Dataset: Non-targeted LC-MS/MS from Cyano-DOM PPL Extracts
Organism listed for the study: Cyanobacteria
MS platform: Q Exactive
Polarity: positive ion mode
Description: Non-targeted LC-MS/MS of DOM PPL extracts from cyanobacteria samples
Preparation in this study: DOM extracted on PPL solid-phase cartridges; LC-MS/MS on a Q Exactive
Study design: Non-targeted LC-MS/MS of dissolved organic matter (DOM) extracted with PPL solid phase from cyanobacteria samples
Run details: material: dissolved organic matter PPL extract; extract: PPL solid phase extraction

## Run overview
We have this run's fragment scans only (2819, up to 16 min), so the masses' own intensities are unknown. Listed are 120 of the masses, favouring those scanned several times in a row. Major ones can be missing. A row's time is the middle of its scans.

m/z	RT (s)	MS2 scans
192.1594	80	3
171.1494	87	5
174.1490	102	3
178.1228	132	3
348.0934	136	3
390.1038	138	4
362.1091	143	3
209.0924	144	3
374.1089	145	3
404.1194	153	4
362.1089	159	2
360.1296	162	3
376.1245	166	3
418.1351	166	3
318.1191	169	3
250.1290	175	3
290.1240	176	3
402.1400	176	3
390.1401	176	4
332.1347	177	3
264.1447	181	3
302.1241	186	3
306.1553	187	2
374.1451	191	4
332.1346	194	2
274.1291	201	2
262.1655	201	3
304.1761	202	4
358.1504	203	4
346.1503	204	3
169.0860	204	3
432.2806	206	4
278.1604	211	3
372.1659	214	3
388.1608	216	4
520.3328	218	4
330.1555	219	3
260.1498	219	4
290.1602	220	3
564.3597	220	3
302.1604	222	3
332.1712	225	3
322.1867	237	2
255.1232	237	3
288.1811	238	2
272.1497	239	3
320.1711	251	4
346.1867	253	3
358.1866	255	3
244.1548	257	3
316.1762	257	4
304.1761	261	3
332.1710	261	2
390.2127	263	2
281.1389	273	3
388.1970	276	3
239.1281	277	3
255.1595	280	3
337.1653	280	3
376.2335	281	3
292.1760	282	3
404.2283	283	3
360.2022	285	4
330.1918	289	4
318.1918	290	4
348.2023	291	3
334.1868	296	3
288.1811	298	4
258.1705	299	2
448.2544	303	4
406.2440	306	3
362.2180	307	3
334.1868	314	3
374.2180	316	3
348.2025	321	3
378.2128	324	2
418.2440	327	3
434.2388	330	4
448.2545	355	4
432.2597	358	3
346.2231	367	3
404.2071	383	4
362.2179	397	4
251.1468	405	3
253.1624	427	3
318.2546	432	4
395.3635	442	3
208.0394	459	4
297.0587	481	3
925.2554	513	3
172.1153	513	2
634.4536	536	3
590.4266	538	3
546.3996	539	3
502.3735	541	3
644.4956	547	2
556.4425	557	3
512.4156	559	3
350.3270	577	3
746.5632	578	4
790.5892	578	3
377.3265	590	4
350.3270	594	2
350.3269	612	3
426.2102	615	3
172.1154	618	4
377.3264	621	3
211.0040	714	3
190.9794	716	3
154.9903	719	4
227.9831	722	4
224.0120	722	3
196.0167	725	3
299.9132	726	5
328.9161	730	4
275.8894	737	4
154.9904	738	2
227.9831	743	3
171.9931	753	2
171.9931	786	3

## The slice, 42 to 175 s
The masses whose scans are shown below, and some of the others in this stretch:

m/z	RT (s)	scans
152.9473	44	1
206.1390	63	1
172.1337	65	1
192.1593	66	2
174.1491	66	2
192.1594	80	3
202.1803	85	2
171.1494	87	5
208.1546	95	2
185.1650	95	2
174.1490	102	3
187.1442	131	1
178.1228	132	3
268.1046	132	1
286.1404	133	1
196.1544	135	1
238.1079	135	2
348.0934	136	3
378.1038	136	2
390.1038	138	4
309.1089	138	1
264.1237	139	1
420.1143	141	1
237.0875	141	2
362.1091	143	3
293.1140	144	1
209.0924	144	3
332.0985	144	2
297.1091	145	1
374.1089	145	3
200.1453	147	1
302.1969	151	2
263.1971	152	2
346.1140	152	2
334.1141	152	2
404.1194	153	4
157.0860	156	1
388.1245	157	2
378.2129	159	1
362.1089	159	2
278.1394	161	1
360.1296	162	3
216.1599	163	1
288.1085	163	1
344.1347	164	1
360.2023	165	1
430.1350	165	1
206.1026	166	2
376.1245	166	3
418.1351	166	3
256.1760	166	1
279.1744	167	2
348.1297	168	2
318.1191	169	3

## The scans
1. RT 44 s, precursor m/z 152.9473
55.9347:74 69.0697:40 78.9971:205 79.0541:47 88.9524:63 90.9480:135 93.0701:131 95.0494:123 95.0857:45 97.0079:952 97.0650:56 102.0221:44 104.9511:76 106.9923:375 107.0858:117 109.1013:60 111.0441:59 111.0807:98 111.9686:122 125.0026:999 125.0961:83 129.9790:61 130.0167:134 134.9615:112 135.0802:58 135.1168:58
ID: Not annotated.

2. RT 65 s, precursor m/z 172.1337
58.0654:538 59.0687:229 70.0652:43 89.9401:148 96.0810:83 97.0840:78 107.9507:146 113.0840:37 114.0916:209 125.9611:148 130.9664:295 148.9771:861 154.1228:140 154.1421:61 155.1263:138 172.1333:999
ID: Composition C9H18NO2+; not identified further. A better scan would help confirm this.

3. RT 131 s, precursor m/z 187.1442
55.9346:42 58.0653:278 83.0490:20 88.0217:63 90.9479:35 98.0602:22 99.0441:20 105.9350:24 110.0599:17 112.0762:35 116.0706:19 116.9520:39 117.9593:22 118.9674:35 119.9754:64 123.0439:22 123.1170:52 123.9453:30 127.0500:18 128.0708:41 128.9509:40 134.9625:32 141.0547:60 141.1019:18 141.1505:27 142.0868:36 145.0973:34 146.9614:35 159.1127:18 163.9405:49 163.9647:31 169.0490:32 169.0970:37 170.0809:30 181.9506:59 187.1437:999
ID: Tentative composition C9H19N2O2+. The call may need more than this one scan.

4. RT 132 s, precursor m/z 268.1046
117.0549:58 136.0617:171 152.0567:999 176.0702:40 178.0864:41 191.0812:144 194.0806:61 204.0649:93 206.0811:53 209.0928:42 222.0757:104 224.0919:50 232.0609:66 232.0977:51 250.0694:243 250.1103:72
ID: Likely formula C10H13N5O4 ([M+H]+, ion C10H14N5O4+). Confidence 0.98.
Fragment ions: m/z 250.0694 C10H10N4O4+•; m/z 222.0757 C9H10N4O3+•; m/z 152.0567 C5H6N5O+ loss of C5H8O3; m/z 136.0617 C5H6N5+ loss of C5H8O4; m/z 117.0549 C5H9O3+ loss of C5H5N5O

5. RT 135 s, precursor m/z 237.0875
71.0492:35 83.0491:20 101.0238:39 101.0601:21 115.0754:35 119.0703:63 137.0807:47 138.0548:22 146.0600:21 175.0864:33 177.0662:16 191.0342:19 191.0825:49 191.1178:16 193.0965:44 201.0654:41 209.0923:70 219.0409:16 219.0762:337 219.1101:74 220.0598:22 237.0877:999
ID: Composition C11H13N2O4+; not identified further. Confidence 1.00.
Fragment ions: m/z 237.0877 C11H13N2O4+ precursor; m/z 220.0598 C11H10NO4+ loss of NH3; m/z 219.0762 C11H11N2O3+ loss of H2O; m/z 209.0923 C10H13N2O3+ loss of CO; m/z 201.0654 C11H9N2O2+ loss of 2 H2O; m/z 193.0965 C10H13N2O2+ loss of CO2; m/z 191.0825 C10H11N2O2+ loss of CH2O2; m/z 191.0342 C10H7O4+ loss of CH6N2; m/z 177.0662 C9H9N2O2+ loss of C2H4O2; m/z 175.0864 C10H11N2O+ loss of CH2O3; m/z 146.0600 C9H8NO+ loss of C2H5NO3; m/z 138.0548 C7H8NO2+ loss of C4H5NO2; m/z 101.0601 C5H9O2+ loss of C6H4N2O2; m/z 101.0238 C4H5O3+ loss of C7H8N2O; m/z 83.0491 C5H7O+ loss of C6H6N2O3; m/z 71.0492 C4H7O+ loss of C7H6N2O3

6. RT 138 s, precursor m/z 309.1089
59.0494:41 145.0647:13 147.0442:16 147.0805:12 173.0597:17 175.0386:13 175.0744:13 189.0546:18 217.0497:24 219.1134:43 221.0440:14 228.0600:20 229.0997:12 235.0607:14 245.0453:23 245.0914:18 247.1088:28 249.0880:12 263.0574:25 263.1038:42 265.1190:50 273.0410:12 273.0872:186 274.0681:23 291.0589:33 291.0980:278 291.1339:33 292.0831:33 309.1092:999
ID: Likely formula C14H16N2O6 ([M+H]+, ion C14H17N2O6+). Confidence 0.85.
Fragment ions: m/z 309.1092 C14H17N2O6+ precursor; m/z 292.0831 C14H14NO6+ loss of NH3; m/z 291.0980 C14H15N2O5+ loss of H2O; m/z 273.0872 C14H13N2O4+ loss of 2 H2O; m/z 265.1190 C13H17N2O4+ loss of CO2; m/z 263.1038 C13H15N2O4+ loss of CH2O2; m/z 249.0880 C12H13N2O4+ loss of C2H4O2; m/z 247.1088 C13H15N2O3+ loss of CH2O3; m/z 245.0914 C13H13N2O3+ loss of CH2O2 + H2O; m/z 245.0453 C13H9O5+; m/z 235.0607 C12H11O5+ loss of C2H6N2O; m/z 221.0440 C11H9O5+ loss of C3H8N2O; m/z 219.1134 C12H15N2O2+ loss of C2H2O4; m/z 217.0497 C12H9O4+ loss of C2H8N2O2; m/z 189.0546 C11H9O3+ loss of C3H8N2O3; m/z 175.0386 C10H7O3+ loss of C4H10N2O3; m/z 173.0597 C11H9O2+ loss of C3H8N2O4; m/z 147.0805 C10H11O+ loss of C4H6N2O5; m/z 147.0442 C9H7O2+ loss of C5H10N2O4; m/z 145.0647 C10H9O+ loss of C4H8N2O5; m/z 59.0494 C3H7O+

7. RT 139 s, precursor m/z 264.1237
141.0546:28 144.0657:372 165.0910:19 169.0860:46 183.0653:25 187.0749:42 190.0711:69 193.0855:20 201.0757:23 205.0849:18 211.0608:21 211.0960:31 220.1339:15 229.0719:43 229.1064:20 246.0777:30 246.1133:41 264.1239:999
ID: Likely formula C14H17NO4 ([M+H]+, ion C14H18NO4+). Confidence 0.80.
Fragment ions: m/z 264.1239 C14H18NO4+ precursor; m/z 246.1133 C14H16NO3+ loss of H2O; m/z 220.1339 C13H18NO2+ loss of CO2; m/z 211.0960 C11H15O4+ loss of C3H3N; m/z 193.0855 C11H13O3+ loss of C3H5NO; m/z 187.0749 C12H11O2+ loss of C2H7NO2; m/z 183.0653 C9H11O4+ loss of C5H7N; m/z 169.0860 C9H13O3+ loss of C5H5NO; m/z 165.0910 C10H13O2+ loss of C4H5NO2; m/z 144.0657 C6H10NO3+ loss of C8H8O; m/z 141.0546 C7H9O3+ loss of C7H9NO

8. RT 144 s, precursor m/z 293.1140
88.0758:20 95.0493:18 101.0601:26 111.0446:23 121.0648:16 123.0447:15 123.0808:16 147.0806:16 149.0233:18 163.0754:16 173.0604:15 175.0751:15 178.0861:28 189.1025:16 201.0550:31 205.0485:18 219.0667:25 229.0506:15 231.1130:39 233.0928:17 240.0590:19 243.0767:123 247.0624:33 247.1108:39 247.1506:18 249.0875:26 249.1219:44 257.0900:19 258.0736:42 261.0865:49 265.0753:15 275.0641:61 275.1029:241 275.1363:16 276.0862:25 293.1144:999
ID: Likely formula C14H16N2O5 ([M+H]+, ion C14H17N2O5+). Confidence 0.73.
Fragment ions: m/z 293.1144 C14H17N2O5+ precursor; m/z 276.0862 C14H14NO5+ loss of NH3; m/z 275.1029 C14H15N2O4+ loss of H2O; m/z 261.0865 C13H13N2O4+ loss of CH4O; m/z 249.0875 C12H13N2O4+ loss of C2H4O; m/z 243.0767 C13H11N2O3+; m/z 233.0928 C12H13N2O3+ loss of C2H4O2; m/z 231.1130 C13H15N2O2+ loss of CH2O3; m/z 229.0506 C13H9O4+; m/z 201.0550 C12H9O3+ loss of C2H8N2O2; m/z 189.1025 C11H13N2O+ loss of C3H4O4; m/z 178.0861 C10H12NO2+ loss of C4H5NO3; m/z 175.0751 C11H11O2+ loss of C3H6N2O3; m/z 173.0604 C11H9O2+ loss of C3H8N2O3; m/z 163.0754 C10H11O2+ loss of C4H6N2O3; m/z 149.0233 C8H5O3+ loss of C6H12N2O2; m/z 147.0806 C10H11O+ loss of C4H6N2O4; m/z 123.0808 C8H11O+ loss of C6H6N2O4; m/z 123.0447 C7H7O2+ loss of C7H10N2O3; m/z 121.0648 C8H9O+ loss of C6H8N2O4; m/z 111.0446 C6H7O2+ loss of C8H10N2O3; m/z 101.0601 C5H9O2+ loss of C9H8N2O3; m/z 95.0493 C6H7O+ loss of C8H10N2O4; m/z 88.0758 C4H10NO+

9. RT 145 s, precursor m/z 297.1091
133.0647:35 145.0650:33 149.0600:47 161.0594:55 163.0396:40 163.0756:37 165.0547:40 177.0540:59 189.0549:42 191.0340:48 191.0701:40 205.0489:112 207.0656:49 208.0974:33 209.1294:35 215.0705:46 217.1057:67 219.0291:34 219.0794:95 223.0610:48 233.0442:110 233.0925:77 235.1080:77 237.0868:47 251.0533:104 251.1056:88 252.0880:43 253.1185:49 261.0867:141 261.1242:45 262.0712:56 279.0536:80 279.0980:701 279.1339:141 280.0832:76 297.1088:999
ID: Composition C13H17N2O6+; not identified further. Confidence 0.98.
Fragment ions: m/z 297.1088 C13H17N2O6+ precursor; m/z 280.0832 C13H14NO6+ loss of NH3; m/z 279.0980 C13H15N2O5+ loss of H2O; m/z 262.0712 C13H12NO5+ loss of H2O + NH3; m/z 261.0867 C13H13N2O4+ loss of 2 H2O; m/z 253.1185 C12H17N2O4+ loss of CO2; m/z 252.0880 C12H14NO5+ loss of CH3NO; m/z 237.0868 C11H13N2O4+ loss of C2H4O2; m/z 235.1080 C12H15N2O3+ loss of CH2O3; m/z 233.0925 C12H13N2O3+ loss of CH2O2 + H2O; m/z 233.0442 C12H9O5+; m/z 223.0610 C11H11O5+ loss of C2H6N2O; m/z 219.0291 C11H7O5+; m/z 209.1294 C11H17N2O2+ loss of C2O4; m/z 208.0974 C11H14NO3+ loss of C2H3NO3; m/z 207.0656 C11H11O4+ loss of C2H6N2O2; m/z 205.0489 C11H9O4+ loss of C2H8N2O2; m/z 191.0701 C11H11O3+ loss of C2H6N2O3; m/z 191.0340 C10H7O4+ loss of C3H10N2O2; m/z 189.0549 C11H9O3+ loss of C2H8N2O3; m/z 177.0540 C10H9O3+ loss of C3H8N2O3; m/z 165.0547 C9H9O3+ loss of C4H8N2O3; m/z 163.0756 C10H11O2+ loss of C3H6N2O4; m/z 163.0396 C9H7O3+ loss of C4H10N2O3; m/z 161.0594 C10H9O2+ loss of C3H8N2O4; m/z 149.0600 C9H9O2+ loss of C4H8N2O4; m/z 145.0650 C10H9O+ loss of C3H8N2O5; m/z 133.0647 C9H9O+ loss of C4H8N2O5

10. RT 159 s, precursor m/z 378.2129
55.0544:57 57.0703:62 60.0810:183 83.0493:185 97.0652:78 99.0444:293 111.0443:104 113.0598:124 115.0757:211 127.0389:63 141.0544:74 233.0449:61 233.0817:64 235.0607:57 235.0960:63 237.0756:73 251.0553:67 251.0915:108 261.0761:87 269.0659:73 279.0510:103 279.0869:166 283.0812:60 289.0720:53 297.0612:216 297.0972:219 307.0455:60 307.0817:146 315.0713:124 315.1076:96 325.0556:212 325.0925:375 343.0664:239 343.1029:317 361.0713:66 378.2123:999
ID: Tentative composition C17H32NO8+. The call may need more than this one scan.

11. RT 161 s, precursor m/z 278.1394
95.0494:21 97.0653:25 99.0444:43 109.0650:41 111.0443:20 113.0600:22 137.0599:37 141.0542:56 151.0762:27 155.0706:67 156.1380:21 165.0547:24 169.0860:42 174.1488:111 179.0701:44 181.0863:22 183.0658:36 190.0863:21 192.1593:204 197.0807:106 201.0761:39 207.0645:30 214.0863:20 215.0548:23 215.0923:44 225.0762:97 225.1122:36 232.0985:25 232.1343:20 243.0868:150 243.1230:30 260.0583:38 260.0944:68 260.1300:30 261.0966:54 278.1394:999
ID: Precursor loses C2H6O to 232.0985. Small ions: 155.0706 C8H11O3+, 151.0762 C9H11O2+, 113.0600 C6H9O2+, 111.0443 C6H7O2+, 109.0650 C7H9O+, 99.0444 C5H7O2+, 97.0653 C6H9O+, 95.0494 C6H7O+.

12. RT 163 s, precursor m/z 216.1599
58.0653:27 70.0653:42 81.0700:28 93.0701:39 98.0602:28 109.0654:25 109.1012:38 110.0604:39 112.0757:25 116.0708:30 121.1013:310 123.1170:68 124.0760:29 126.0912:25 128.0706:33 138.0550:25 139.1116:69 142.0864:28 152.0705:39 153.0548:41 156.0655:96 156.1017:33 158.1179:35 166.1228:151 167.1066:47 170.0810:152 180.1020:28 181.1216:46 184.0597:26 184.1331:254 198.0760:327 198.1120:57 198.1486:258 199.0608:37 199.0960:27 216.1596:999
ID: Composition C11H22NO3+; not identified further. Confidence 0.97.
Fragment ions: m/z 216.1596 C11H22NO3+ precursor; m/z 198.1486 C11H20NO2+ loss of H2O; m/z 184.1331 C10H18NO2+ loss of CH4O; m/z 181.1216 C11H17O2+ loss of H2O + NH3; m/z 167.1066 C10H15O2+; m/z 166.1228 C10H16NO+; m/z 158.1179 C8H16NO2+ loss of C3H6O; m/z 156.1017 C8H14NO2+ loss of C3H8O; m/z 142.0864 C7H12NO2+ loss of C4H10O; m/z 139.1116 C9H15O+ loss of C2H7NO2; m/z 128.0706 C6H10NO2+ loss of C5H12O; m/z 126.0912 C7H12NO+ loss of C4H10O2; m/z 123.1170 C9H15+ loss of C2H7NO3; m/z 121.1013 C9H13+; m/z 116.0708 C5H10NO2+ loss of C6H12O; m/z 112.0757 C6H10NO+ loss of C5H12O2; m/z 110.0604 C6H8NO+; m/z 109.1012 C8H13+ loss of C3H9NO3; m/z 109.0654 C7H9O+; m/z 98.0602 C5H8NO+ loss of C6H14O2; m/z 93.0701 C7H9+; m/z 81.0700 C6H9+ loss of C5H13NO3; m/z 70.0653 C4H8N+ loss of C7H14O3; m/z 58.0653 C3H8N+ loss of C8H14O3

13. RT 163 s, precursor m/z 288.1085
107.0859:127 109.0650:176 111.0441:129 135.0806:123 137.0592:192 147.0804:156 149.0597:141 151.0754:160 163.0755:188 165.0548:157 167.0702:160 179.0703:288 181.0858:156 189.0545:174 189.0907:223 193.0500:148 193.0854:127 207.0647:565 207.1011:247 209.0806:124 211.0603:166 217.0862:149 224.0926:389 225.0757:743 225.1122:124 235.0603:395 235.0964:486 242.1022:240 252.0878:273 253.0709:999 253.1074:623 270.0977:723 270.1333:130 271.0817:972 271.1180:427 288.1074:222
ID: Composition C12H18NO7+; not identified further. Confidence 0.91.
Fragment ions: m/z 288.1074 C12H18NO7+ precursor; m/z 271.0817 C12H15O7+ loss of NH3; m/z 270.0977 C12H16NO6+ loss of H2O; m/z 253.0709 C12H13O6+ loss of H2O + NH3; m/z 252.0878 C12H14NO5+ loss of 2 H2O; m/z 242.1022 C11H16NO5+ loss of CH2O2; m/z 235.0603 C12H11O5+ loss of 2 H2O + NH3; m/z 225.0757 C11H13O5+ loss of CH5NO2; m/z 224.0926 C11H14NO4+ loss of CH2O2 + H2O; m/z 211.0603 C10H11O5+ loss of C2H7NO2; m/z 209.0806 C11H13O4+ loss of CH5NO3; m/z 207.0647 C11H11O4+; m/z 193.0854 C11H13O3+ loss of CH5NO4; m/z 193.0500 C10H9O4+; m/z 189.0545 C11H9O3+; m/z 181.0858 C10H13O3+ loss of C2H5NO4; m/z 179.0703 C10H11O3+ loss of C2H7NO4; m/z 167.0702 C9H11O3+ loss of C3H7NO4; m/z 165.0548 C9H9O3+ loss of C3H9NO4; m/z 163.0755 C10H11O2+ loss of C2H7NO5; m/z 151.0754 C9H11O2+ loss of C3H7NO5; m/z 149.0597 C9H9O2+ loss of C3H9NO5; m/z 147.0804 C10H11O+ loss of C2H7NO6; m/z 137.0592 C8H9O2+ loss of C4H9NO5; m/z 135.0806 C9H11O+ loss of C3H7NO6; m/z 111.0441 C6H7O2+ loss of C6H11NO5; m/z 109.0650 C7H9O+ loss of C5H9NO6; m/z 107.0859 C8H11+ loss of C4H7NO7

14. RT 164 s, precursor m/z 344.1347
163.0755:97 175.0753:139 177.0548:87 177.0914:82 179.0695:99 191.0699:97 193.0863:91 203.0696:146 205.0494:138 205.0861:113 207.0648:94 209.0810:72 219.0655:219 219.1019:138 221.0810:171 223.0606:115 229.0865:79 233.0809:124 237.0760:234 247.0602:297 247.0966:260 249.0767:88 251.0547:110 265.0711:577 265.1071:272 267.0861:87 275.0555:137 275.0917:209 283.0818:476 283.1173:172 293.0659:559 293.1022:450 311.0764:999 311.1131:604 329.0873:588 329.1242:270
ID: Composition C15H22NO8+; not identified further. A better scan would help confirm this.

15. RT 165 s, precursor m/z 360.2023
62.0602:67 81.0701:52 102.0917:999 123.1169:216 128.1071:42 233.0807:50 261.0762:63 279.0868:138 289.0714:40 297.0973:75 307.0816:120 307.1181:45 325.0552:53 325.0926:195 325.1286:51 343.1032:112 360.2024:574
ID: Likely formula C17H29NO7 ([M+H]+, ion C17H30NO7+). Confidence 0.87.
Fragment ions: m/z 360.2024 C17H30NO7+ precursor; m/z 128.1071 C7H14NO+; m/z 123.1169 C9H15+; m/z 102.0917 C5H12NO+; m/z 81.0701 C6H9+; m/z 62.0602 C2H8NO+

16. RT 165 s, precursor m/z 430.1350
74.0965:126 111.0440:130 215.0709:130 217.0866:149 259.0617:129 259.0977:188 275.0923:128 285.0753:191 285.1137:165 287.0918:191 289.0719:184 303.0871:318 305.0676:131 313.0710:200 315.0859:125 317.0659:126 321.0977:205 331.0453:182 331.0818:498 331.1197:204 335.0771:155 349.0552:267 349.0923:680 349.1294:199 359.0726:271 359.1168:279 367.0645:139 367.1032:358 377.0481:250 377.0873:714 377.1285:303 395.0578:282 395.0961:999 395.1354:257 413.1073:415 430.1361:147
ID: Likely formula C18H20O11 ([M+NH4]+, ion C18H24NO11+). Confidence 0.91.
Fragment ions: m/z 430.1361 C18H24NO11+ precursor; m/z 413.1073 C18H21O11+ loss of NH3; m/z 395.0961 C18H19O10+ loss of H2O + NH3; m/z 377.0873 C18H17O9+ loss of 2 H2O + NH3; m/z 367.1032 C17H19O9+ loss of CH5NO2; m/z 367.0645 C16H15O10+; m/z 349.0923 C17H17O8+; m/z 349.0552 C16H13O9+; m/z 335.0771 C16H15O8+; m/z 331.0818 C17H15O7+; m/z 331.0453 C16H11O8+; m/z 321.0977 C16H17O7+ loss of C2H7NO4; m/z 317.0659 C16H13O7+; m/z 315.0859 C17H15O6+; m/z 313.0710 C17H13O6+; m/z 303.0871 C16H15O6+; m/z 289.0719 C15H13O6+; m/z 287.0918 C16H15O5+; m/z 285.1137 C17H17O4+; m/z 285.0753 C16H13O5+; m/z 275.0923 C15H15O5+ loss of C3H9NO6; m/z 259.0977 C15H15O4+ loss of C3H9NO7; m/z 217.0866 C13H13O3+; m/z 215.0709 C13H11O3+; m/z 111.0440 C6H7O2+

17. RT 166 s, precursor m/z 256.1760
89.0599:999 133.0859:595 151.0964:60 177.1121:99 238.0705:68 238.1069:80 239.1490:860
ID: Likely pentaethylene glycol, OCCOCCOCCOCCOCCO (C10H22O6, [M+NH4]+). Confidence 0.90. Likely class: Organooxygen compounds.
Chance of each structure for C10H22O6 [M+NH4]+: pentaethylene glycol, OCCOCCOCCOCCOCCO, p=90%; other, p=10%
Fragment ions: m/z 239.1490 C10H23O6+ loss of NH3; m/z 177.1121 C8H17O4+ (piece *CCOCCOCCOCCO); m/z 151.0964 C6H15O4+ (piece *OCCOCCOCCO); m/z 133.0859 C6H13O3+ (piece *CCOCCOCCO); m/z 89.0599 C4H9O2+ (piece *CCOCCO)

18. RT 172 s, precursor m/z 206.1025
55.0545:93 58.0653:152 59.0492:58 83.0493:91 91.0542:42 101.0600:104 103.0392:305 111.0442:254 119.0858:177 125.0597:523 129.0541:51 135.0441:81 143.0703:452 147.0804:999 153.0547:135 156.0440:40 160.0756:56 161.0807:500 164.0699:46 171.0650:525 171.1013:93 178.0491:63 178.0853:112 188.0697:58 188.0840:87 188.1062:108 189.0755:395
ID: Likely formula C8H12O5 ([M+NH4]+, ion C8H16NO5+). Confidence 0.88.
Fragment ions: m/z 189.0755 C8H13O5+ loss of NH3; m/z 171.0650 C8H11O4+ loss of H2O + NH3; m/z 161.0807 C7H13O4+ loss of CH3NO; m/z 153.0547 C8H9O3+ loss of 2 H2O + NH3; m/z 143.0703 C7H11O3+ loss of CH5NO2; m/z 135.0441 C8H7O2+; m/z 129.0541 C6H9O3+ loss of C2H7NO2; m/z 125.0597 C7H9O2+; m/z 111.0442 C6H7O2+; m/z 103.0392 C4H7O3+ loss of C4H9NO2; m/z 101.0600 C5H9O2+ loss of C3H7NO3; m/z 91.0542 C7H7+; m/z 83.0493 C5H7O+ loss of C3H9NO4; m/z 59.0492 C3H7O+ loss of C5H9NO4; m/z 55.0545 C4H7+ loss of C4H9NO5

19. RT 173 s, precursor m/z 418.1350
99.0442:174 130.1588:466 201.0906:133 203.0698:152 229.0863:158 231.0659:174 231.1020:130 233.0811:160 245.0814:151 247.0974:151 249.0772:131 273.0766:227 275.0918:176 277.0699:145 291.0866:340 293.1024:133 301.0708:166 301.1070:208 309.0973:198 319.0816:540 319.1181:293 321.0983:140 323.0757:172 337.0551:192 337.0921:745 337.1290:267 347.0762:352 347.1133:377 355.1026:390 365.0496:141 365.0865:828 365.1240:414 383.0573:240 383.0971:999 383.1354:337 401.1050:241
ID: Tentative composition C17H24NO11+. Confidence 0.85.
Fragment ions: m/z 383.0971 C17H19O10+ loss of H2O + NH3; m/z 365.0865 C17H17O9+ loss of 2 H2O + NH3; m/z 355.1026 C16H19O9+ loss of CH5NO2; m/z 347.0762 C17H15O8+; m/z 337.0921 C16H17O8+; m/z 337.0551 C15H13O9+; m/z 323.0757 C15H15O8+; m/z 321.0983 C16H17O7+; m/z 319.0816 C16H15O7+; m/z 309.0973 C15H17O7+ loss of C2H7NO4; m/z 301.0708 C16H13O6+; m/z 293.1024 C15H17O6+ loss of C2H7NO5; m/z 291.0866 C15H15O6+; m/z 277.0699 C14H13O6+; m/z 275.0918 C15H15O5+; m/z 273.0766 C15H13O5+; m/z 249.0772 C13H13O5+ loss of C4H11NO6; m/z 247.0974 C14H15O4+ loss of C3H9NO7; m/z 245.0814 C14H13O4+; m/z 233.0811 C13H13O4+ loss of C4H11NO7; m/z 231.1020 C14H15O3+ loss of C3H9NO8; m/z 229.0863 C14H13O3+; m/z 203.0698 C12H11O3+; m/z 201.0906 C13H13O2+; m/z 99.0442 C5H7O2+

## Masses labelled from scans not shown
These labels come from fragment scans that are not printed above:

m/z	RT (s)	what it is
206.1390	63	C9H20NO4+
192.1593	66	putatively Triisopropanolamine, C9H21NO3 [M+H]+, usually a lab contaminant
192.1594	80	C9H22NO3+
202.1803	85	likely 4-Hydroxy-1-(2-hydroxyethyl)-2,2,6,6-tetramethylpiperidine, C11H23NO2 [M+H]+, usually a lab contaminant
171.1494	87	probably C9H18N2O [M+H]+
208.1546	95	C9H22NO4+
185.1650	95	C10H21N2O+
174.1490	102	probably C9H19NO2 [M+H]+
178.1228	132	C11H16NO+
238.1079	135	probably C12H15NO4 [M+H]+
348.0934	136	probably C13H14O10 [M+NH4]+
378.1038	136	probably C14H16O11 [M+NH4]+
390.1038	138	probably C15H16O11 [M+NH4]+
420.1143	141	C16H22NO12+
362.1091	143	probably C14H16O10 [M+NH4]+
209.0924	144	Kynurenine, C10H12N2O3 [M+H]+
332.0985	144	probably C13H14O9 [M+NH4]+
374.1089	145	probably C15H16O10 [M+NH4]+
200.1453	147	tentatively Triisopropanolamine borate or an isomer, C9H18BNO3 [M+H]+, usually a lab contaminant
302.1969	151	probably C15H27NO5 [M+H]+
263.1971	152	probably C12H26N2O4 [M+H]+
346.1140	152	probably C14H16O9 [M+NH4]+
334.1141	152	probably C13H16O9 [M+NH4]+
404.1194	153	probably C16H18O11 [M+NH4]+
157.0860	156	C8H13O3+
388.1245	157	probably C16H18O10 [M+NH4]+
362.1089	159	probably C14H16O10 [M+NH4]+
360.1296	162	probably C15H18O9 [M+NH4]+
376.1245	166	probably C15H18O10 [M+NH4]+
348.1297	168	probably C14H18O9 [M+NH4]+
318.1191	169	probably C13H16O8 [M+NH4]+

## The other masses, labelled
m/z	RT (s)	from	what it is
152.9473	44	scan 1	unassigned
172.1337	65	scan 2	probably C9H18NO2+
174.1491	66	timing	probably [M+H-H2O]+ of the molecule that gives 192.1593 (putatively Triisopropanolamine), usually a lab contaminant
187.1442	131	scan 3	tentatively C9H19N2O2+
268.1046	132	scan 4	probably C10H13N5O4 [M+H]+
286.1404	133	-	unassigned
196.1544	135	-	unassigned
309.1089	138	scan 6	probably C14H16N2O6 [M+H]+
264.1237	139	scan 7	probably C14H17NO4 [M+H]+
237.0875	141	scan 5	C11H13N2O4+
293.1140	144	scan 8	probably C14H16N2O5 [M+H]+
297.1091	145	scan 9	C13H17N2O6+
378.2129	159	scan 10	tentatively C17H32NO8+
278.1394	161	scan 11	unassigned
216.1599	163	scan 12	C11H22NO3+
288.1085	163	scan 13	C12H18NO7+
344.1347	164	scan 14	probably C15H22NO8+
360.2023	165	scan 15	probably C17H29NO7 [M+H]+
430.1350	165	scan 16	probably C18H20O11 [M+NH4]+
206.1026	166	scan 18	probably C8H12O5 [M+NH4]+
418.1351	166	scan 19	tentatively C17H24NO11+
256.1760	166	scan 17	likely pentaethylene glycol, C10H22O6 [M+NH4]+, usually a lab contaminant
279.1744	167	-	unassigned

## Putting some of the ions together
- At 66 s, 2 masses probably come from one molecule, putatively Triisopropanolamine (C9H21NO3), usually a lab contaminant: 192.1593 [M+H]+ and 174.1491 [M+H-H2O]+.